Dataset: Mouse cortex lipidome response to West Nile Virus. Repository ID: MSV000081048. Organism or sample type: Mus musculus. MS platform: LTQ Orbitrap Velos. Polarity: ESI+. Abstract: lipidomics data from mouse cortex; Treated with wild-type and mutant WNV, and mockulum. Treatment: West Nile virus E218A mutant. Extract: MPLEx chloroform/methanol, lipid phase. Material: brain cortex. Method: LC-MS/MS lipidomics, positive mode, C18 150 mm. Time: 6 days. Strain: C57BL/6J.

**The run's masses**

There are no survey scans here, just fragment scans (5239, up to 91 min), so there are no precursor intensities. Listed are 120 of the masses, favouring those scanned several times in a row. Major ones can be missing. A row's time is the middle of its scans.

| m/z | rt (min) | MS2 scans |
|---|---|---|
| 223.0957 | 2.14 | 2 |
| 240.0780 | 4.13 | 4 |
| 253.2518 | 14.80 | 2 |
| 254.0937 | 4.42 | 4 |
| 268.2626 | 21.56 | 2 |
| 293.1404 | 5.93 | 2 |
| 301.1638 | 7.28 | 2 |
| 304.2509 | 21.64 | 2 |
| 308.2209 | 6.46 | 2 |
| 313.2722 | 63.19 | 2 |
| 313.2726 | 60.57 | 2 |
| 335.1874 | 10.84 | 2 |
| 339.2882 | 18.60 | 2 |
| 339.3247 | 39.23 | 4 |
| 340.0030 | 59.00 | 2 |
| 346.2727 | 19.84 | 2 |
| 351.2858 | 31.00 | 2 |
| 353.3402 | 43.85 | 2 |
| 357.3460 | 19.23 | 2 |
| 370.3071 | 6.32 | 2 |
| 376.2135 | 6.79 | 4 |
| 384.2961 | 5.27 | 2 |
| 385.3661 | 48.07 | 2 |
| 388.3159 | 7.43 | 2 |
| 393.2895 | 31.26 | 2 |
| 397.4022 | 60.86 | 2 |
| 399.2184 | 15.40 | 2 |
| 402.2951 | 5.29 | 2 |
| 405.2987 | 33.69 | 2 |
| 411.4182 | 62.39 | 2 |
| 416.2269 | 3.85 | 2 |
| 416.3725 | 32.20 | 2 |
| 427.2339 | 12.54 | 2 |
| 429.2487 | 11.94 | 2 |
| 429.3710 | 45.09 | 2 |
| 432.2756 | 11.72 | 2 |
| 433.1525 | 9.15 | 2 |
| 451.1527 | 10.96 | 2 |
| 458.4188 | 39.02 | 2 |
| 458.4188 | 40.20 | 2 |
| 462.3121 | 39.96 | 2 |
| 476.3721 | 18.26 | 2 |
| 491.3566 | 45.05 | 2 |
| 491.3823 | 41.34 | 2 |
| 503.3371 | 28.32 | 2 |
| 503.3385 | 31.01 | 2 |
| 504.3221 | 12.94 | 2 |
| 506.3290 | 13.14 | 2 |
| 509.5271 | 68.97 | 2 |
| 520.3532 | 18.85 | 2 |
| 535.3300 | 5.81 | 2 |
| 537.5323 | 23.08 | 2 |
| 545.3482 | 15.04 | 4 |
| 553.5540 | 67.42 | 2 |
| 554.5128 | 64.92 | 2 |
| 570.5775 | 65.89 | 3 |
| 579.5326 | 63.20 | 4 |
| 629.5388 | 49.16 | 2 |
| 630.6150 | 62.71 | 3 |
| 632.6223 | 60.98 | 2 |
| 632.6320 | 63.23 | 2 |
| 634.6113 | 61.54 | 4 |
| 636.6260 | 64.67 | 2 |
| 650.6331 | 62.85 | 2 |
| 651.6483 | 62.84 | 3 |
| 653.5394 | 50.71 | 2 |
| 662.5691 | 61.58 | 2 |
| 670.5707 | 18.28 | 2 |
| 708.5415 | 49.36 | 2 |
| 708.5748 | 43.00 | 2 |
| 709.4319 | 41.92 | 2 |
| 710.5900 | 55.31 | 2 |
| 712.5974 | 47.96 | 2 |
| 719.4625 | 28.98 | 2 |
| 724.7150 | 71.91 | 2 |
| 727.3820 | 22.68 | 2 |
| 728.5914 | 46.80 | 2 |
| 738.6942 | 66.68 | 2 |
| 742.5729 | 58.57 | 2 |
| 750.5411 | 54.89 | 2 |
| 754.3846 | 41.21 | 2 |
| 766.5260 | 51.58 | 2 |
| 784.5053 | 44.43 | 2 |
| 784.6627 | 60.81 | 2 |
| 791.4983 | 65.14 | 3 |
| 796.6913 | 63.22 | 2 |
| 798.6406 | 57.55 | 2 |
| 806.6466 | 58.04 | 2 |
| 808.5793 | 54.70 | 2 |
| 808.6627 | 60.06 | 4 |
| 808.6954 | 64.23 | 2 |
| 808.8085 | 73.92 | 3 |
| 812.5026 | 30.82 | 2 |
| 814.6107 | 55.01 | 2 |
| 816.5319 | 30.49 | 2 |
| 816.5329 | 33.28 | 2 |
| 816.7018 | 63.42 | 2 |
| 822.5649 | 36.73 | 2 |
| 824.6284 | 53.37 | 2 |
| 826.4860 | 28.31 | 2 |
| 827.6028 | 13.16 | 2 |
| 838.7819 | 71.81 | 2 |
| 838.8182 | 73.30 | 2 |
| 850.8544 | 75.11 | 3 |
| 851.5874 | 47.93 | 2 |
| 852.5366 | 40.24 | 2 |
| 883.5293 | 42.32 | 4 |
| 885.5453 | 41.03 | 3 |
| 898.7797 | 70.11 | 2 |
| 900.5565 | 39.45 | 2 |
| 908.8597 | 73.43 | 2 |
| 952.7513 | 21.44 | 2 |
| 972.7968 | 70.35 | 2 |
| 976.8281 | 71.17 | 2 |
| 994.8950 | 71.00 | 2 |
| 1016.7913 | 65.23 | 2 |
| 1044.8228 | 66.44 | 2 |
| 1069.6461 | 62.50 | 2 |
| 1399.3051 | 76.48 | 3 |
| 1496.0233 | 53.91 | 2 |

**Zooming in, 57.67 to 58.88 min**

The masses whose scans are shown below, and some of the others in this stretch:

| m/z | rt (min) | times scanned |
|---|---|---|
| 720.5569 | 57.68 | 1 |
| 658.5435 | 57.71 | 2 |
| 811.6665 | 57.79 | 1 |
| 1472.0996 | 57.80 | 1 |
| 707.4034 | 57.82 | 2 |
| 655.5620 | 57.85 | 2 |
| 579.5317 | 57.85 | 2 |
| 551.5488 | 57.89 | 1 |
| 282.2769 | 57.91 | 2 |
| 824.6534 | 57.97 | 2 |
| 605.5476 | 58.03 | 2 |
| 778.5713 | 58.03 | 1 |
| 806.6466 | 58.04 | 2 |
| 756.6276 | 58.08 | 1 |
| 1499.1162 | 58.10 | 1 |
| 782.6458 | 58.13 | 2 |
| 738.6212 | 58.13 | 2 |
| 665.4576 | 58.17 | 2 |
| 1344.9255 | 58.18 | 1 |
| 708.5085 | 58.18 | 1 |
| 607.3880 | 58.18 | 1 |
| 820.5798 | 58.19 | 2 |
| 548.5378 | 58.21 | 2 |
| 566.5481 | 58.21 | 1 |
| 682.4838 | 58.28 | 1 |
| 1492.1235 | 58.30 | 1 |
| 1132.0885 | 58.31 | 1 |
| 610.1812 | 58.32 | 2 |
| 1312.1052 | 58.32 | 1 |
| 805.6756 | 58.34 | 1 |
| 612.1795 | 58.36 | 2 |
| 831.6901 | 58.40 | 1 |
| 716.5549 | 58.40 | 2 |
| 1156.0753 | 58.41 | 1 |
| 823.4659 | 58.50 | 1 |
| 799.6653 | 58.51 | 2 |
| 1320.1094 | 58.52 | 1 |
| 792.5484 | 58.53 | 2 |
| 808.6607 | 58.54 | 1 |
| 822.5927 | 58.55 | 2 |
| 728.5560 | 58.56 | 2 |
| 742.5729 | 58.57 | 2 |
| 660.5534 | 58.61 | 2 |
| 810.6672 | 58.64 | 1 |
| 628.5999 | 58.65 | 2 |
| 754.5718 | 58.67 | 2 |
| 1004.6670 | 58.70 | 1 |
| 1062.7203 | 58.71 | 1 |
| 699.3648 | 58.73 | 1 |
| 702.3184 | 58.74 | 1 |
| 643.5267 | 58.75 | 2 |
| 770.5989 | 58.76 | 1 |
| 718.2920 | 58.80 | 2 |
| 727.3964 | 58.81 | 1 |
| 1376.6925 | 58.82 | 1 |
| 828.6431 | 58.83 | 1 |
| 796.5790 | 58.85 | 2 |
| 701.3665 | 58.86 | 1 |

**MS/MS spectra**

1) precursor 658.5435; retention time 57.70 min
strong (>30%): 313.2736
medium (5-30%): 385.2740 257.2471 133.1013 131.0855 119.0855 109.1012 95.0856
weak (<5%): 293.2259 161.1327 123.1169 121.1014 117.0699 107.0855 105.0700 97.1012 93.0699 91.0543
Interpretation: By mass alone: 133.1013 C10H13+, 131.0855 C10H11+, 119.0855 C9H11+, 109.1012 C8H13+, 95.0856 C7H11+. No formula scored well. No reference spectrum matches.

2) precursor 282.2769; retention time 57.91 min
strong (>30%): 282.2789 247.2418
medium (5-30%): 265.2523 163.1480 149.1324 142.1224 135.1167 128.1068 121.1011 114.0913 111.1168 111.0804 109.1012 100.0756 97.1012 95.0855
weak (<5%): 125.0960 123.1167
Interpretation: Composition C18H36NO+; not identified further. Class: Fatty Acyls.
Peak formulas, by exact mass: 95.0855 C7H11+; 97.1012 C7H13+; 100.0756 C5H10NO+; 109.1012 C8H13+; 111.0804 C7H11O+; 111.1168 C8H15+; 114.0913 C6H12NO+; 121.1011 C9H13+; 123.1167 C9H15+; 125.0960 C8H13O+; 128.1068 C7H14NO+; 135.1167 C10H15+; 142.1224 C8H16NO+; 149.1324 C11H17+; 247.2418 C18H31+ loss of H2O + NH3; 265.2523 C18H33O+ loss of NH3; 282.2789 precursor

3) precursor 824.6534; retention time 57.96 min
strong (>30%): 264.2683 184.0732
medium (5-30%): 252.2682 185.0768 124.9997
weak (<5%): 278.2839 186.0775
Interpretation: Level 3: PC O-40:4 | C48H90NO7P | [M+H]+.
Peak formulas, by exact mass: 124.9997 C2H6O4P+; 184.0732 C5H15NO4P+; 252.2682 C17H34N+; 264.2683 C18H34N+

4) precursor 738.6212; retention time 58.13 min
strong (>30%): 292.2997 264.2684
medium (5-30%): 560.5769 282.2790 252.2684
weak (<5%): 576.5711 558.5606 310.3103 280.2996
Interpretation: Likely formula C44H85NO8 ([M+H-H2O]+, ion C44H84NO7+). Class: Sphingolipids.
Peak formulas, by exact mass: 252.2684 C17H34N+; 264.2684 C18H34N+; 282.2790 C18H36NO+; 292.2997 C20H38N+; 560.5769 C38H74NO+; 576.5711 C38H74NO2+

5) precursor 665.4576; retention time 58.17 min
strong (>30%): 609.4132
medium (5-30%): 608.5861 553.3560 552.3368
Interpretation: Ion formula probably C42H64O4P+. What was isolated is the M+2 isotope of that ion.

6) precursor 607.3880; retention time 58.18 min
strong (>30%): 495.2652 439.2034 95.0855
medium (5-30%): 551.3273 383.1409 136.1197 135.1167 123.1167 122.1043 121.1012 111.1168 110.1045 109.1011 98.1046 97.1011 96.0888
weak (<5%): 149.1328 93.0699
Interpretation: Likely formula C38H55O4P ([M+H]+, ion C38H56O4P+).
Possible structures for C38H55O4P [M+H]+ (probability): CC(C)(C)c1ccc(OP(=O)(Oc2ccc(C(C)(C)C)cc2C(C)(C)C)Oc2ccc(C(C)(C)C)cc2C(C)(C)C)cc1 (in silico): 0.15; (2-tert-butylphenyl) bis(2,4-ditert-butylphenyl) phosphate, CC(C)(C)c1ccc(OP(=O)(Oc2ccccc2C(C)(C)C)Oc2ccc(C(C)(C)C)cc2C(C)(C)C)c(C(C)(C)C)c1: 0.06; not listed: 0.79
Peak formulas, by exact mass: 93.0699 C7H9+; 95.0855 C7H11+; 97.1011 C7H13+; 109.1011 C8H13+; 111.1168 C8H15+; 121.1012 C9H13+; 123.1167 C9H15+; 135.1167 C10H15+; 149.1328 C11H17+; 383.1409 C22H24O4P+; 439.2034 C26H32O4P+; 495.2652 C30H40O4P+; 551.3273 C34H48O4P+ loss of C4H8

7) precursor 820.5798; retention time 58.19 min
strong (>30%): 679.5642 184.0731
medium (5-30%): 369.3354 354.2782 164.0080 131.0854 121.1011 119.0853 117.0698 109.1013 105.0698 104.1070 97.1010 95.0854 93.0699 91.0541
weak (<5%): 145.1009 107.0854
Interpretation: Composition C47H83NO8P+; not identified further.

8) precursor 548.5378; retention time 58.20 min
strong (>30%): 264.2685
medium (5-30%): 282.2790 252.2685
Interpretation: Cer 18:1;O2/18:0, C36H71NO3, [M+H-H2O]+; ceramide by its class-specific fragments.
Peak formulas, by exact mass: 252.2685 C17H34N+; 264.2685 C18H34N+; 282.2790 C18H36NO+

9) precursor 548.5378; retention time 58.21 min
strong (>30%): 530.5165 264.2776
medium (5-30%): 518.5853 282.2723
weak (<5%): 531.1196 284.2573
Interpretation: Composition C36H70NO2+; not identified further. A better scan would help confirm this. Much of the strong signal is not assigned to this ion.

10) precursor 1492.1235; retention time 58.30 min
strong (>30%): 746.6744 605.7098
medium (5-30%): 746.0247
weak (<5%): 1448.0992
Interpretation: Ion formula probably C82H161N2O16P2+. Another ion of the same compound would help confirm this. Much of the strong signal is not assigned to this ion.

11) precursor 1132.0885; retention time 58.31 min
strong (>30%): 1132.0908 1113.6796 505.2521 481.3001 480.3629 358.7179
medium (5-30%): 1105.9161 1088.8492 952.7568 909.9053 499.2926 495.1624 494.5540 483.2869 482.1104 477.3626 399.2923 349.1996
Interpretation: Composition C72H143N2O6+; not identified further. Another ion of the same compound would help confirm this.

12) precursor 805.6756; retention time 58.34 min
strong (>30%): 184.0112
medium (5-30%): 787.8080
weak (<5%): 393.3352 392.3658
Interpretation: Ion formula probably C45H94N2O7P+. A better scan would help confirm this.

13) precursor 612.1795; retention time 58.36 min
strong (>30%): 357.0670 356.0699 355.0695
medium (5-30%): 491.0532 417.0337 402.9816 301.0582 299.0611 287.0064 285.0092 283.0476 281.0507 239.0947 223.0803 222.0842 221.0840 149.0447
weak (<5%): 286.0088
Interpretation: Likely siloxane background ion. A better scan would help confirm this.

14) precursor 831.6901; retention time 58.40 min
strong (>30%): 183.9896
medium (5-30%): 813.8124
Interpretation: Ion formula probably C47H96N2O7P+. A better scan would help confirm this.

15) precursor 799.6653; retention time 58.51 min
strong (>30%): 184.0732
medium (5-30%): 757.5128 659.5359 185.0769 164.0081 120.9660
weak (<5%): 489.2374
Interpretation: Level 3: SM 41:2;O2 | C46H91N2O6P | [M+H]+. Only the total of carbons and double bonds is known.
Peak formulas, by exact mass: 184.0732 C5H15NO4P+; 659.5359 C38H76O6P+

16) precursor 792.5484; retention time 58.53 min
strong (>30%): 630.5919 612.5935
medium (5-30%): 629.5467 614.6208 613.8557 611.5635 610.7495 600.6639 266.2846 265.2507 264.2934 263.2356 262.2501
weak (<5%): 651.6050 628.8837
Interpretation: Tentatively the lipid PE 38:3 (C43H80NO8P, [M+Na]+).
Peak formulas, by exact mass: 262.2501 C16H33NNa+; 265.2507 C16H34NaO+; 266.2846 C18H36N+; 612.5935 C38H78NO4+; 629.5467 C39H74NaO4+

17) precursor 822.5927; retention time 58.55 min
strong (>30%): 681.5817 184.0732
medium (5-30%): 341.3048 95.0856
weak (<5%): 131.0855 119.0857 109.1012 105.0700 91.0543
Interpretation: Ion formula probably C47H85NO8P+.
Peak formulas, by exact mass: 95.0856 C7H11+; 131.0855 C10H11+; 184.0732 C5H15NO4P+; 341.3048 C21H41O3+; 681.5817 C45H77O4+

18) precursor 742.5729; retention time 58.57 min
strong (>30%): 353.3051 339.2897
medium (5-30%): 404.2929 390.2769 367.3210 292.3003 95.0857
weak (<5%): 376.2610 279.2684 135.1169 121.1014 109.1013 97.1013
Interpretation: Ion formula probably C42H81NO7P+.
Peak formulas, by exact mass: 95.0857 C7H11+; 97.1013 C7H13+; 109.1013 C8H13+; 121.1014 C9H13+; 135.1169 C10H15+; 292.3003 C20H38N+; 339.2897 C21H39O3+; 353.3051 C22H41O3+; 367.3210 C23H43O3+; 376.2610 C19H39NO4P+; 390.2769 C20H41NO4P+

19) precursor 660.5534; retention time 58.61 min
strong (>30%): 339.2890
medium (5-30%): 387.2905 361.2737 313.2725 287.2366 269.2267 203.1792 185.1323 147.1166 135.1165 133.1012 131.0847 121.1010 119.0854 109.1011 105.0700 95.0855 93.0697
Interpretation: Level 3: DG 38:5 | C41H70O5 | [M+NH4]+.
Peak formulas, by exact mass: 93.0697 C7H9+; 95.0855 C7H11+; 105.0700 C8H9+; 109.1011 C8H13+; 119.0854 C9H11+; 121.1010 C9H13+; 131.0847 C10H11+; 133.1012 C10H13+; 135.1165 C10H15+; 147.1166 C11H15+; 185.1323 C14H17+; 203.1792 C15H23+; 269.2267 C20H29+; 287.2366 C20H31O+; 313.2725 C19H37O3+; 339.2890 C21H39O3+; 361.2737 C23H37O3+; 387.2905 C25H39O3+

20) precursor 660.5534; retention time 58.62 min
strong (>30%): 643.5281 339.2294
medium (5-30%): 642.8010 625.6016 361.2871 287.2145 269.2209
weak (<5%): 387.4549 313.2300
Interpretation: Ion formula probably C41H74NO5+. A better scan would help confirm this.

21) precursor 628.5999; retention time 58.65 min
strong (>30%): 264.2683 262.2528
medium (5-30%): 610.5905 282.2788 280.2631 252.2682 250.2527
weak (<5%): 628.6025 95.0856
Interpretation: Fragments are those of a ceramide. Mass fits Cer 42:3;O2, C42H79NO3, as [M+H-H2O]+. Sum composition; the individual chains are not resolved.
Peak formulas, by exact mass: 250.2527 C17H32N+; 252.2682 C17H34N+; 262.2528 C18H32N+; 264.2683 C18H34N+; 280.2631 C18H34NO+; 282.2788 C18H36NO+; 610.5905 C42H76NO+ loss of H2O; 628.6025 precursor

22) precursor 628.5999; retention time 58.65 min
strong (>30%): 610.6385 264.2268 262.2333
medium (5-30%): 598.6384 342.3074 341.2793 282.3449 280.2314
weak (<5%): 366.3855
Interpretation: Composition C42H78NO2+; not identified further. A better scan would help confirm this. Much of the strong signal is not assigned to this ion.

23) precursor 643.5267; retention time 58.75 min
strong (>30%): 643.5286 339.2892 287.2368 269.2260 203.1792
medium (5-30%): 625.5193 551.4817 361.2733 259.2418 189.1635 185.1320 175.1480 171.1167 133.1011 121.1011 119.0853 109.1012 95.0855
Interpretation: Likely formula C41H70O5 ([M+H]+, ion C41H71O5+). Class: Glycerolipids.
Peak formulas, by exact mass: 95.0855 C7H11+; 109.1012 C8H13+; 119.0853 C9H11+; 121.1011 C9H13+; 133.1011 C10H13+; 171.1167 C13H15+; 175.1480 C13H19+; 185.1320 C14H17+; 189.1635 C14H21+; 203.1792 C15H23+; 259.2418 C19H31+; 269.2260 C20H29+; 287.2368 C20H31O+; 339.2892 C21H39O3+; 361.2733 C23H37O3+; 551.4817 C38H63O2+ loss of C3H8O3; 625.5193 C41H69O4+ loss of H2O; 643.5286 precursor

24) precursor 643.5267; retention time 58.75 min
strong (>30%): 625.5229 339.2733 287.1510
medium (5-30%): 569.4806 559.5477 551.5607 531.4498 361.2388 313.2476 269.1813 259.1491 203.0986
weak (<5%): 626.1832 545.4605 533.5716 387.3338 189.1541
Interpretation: Composition C41H71O5+; not identified further. A better scan would help confirm this. Much of the strong signal is not assigned to this ion.

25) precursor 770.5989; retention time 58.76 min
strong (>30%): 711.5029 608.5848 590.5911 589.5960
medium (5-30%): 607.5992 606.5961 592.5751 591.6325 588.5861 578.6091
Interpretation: Likely formula C42H86NO7P ([M+Na]+, ion C42H86NNaO7P+). Class: Glycerophospholipids. A better scan would help confirm this.

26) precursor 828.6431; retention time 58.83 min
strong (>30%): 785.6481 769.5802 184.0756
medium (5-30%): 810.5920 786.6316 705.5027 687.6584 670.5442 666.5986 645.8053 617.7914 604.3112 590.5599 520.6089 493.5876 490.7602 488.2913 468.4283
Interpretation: Ion formula probably C47H91NO8P+.

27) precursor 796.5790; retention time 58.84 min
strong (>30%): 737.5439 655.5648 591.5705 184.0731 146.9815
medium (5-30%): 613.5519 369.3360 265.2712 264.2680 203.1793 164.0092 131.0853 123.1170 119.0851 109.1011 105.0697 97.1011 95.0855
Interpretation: Ion formula probably C45H83NO8P+. A better scan would help confirm this.
Peak formulas, by exact mass: 95.0855 C7H11+; 97.1011 C7H13+; 105.0697 C8H9+; 109.1011 C8H13+; 119.0851 C9H11+; 123.1170 C9H15+; 131.0853 C10H11+; 184.0731 C5H15NO4P+; 203.1793 C15H23+; 264.2680 C18H34N+; 369.3360 C23H45O3+; 591.5705 C39H75O3+; 655.5648 C43H75O4+

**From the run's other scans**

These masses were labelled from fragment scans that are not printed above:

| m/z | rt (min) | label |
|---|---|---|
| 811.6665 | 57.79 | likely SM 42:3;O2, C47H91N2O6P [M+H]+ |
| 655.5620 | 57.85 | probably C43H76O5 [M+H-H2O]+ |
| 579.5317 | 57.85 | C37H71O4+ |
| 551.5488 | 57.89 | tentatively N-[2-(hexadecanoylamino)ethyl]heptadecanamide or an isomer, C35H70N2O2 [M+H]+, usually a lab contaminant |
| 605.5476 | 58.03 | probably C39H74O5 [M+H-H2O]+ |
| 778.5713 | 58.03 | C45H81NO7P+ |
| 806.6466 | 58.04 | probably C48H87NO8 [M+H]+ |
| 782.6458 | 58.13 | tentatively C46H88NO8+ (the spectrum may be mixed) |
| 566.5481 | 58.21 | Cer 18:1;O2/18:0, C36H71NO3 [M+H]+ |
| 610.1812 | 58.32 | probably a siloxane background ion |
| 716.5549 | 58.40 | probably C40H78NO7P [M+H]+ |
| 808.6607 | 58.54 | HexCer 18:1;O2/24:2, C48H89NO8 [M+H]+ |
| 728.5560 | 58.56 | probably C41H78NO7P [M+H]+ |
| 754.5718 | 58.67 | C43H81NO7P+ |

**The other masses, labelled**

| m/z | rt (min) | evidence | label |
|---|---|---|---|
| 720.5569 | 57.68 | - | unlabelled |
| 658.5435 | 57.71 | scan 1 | unlabelled |
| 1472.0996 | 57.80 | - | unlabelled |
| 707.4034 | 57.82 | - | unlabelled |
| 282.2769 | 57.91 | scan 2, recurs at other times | C18H36NO+ (perhaps background, or a peak's tail) |
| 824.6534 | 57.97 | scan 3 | PC O-40:4, C48H90NO7P [M+H]+ |
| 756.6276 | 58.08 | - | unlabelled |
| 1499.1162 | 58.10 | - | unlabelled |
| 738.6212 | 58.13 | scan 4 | probably C44H85NO8 [M+H-H2O]+ |
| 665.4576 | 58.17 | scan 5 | perhaps an isotope peak of C42H64O4P+ |
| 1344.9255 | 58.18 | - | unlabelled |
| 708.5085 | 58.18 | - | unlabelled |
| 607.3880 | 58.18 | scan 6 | probably C38H55O4P [M+H]+ |
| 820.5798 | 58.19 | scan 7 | probably C47H83NO8P+ |
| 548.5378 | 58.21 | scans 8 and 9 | Cer 18:1;O2/18:0, C36H71NO3 [M+H-H2O]+ |
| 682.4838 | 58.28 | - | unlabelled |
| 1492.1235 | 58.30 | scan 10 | tentatively C82H161N2O16P2+ (the spectrum may be mixed) |
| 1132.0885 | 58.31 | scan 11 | probably C72H143N2O6+ |
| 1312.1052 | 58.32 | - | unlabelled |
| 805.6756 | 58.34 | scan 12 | tentatively C45H94N2O7P+ |
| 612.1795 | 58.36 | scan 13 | probably a siloxane background ion |
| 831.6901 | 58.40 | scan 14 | tentatively C47H96N2O7P+ |
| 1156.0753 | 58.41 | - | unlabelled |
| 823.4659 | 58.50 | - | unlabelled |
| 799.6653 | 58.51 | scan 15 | SM 41:2;O2, C46H91N2O6P [M+H]+ |
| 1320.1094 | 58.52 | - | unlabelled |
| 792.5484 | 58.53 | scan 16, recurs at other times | tentatively PE 38:3, C43H80NO8P [M+Na]+ (perhaps background, or a peak's tail) |
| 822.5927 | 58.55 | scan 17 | tentatively C47H85NO8P+ |
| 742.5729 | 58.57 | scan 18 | tentatively C42H81NO7P+ |
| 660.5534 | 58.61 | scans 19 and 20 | DG 38:5, C41H70O5 [M+NH4]+ |
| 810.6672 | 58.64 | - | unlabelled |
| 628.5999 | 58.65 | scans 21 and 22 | Cer 42:3;O2, C42H79NO3 [M+H-H2O]+ |
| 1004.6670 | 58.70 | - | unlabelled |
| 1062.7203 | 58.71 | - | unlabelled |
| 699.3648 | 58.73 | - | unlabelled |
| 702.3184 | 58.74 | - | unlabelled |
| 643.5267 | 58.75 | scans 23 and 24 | probably C41H70O5 [M+H]+ |
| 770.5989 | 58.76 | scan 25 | probably C42H86NO7P [M+Na]+ |
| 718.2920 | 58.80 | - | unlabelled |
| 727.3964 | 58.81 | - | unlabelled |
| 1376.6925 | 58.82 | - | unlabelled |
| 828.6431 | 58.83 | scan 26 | tentatively C47H91NO8P+ |
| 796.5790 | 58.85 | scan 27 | tentatively C45H83NO8P+ |
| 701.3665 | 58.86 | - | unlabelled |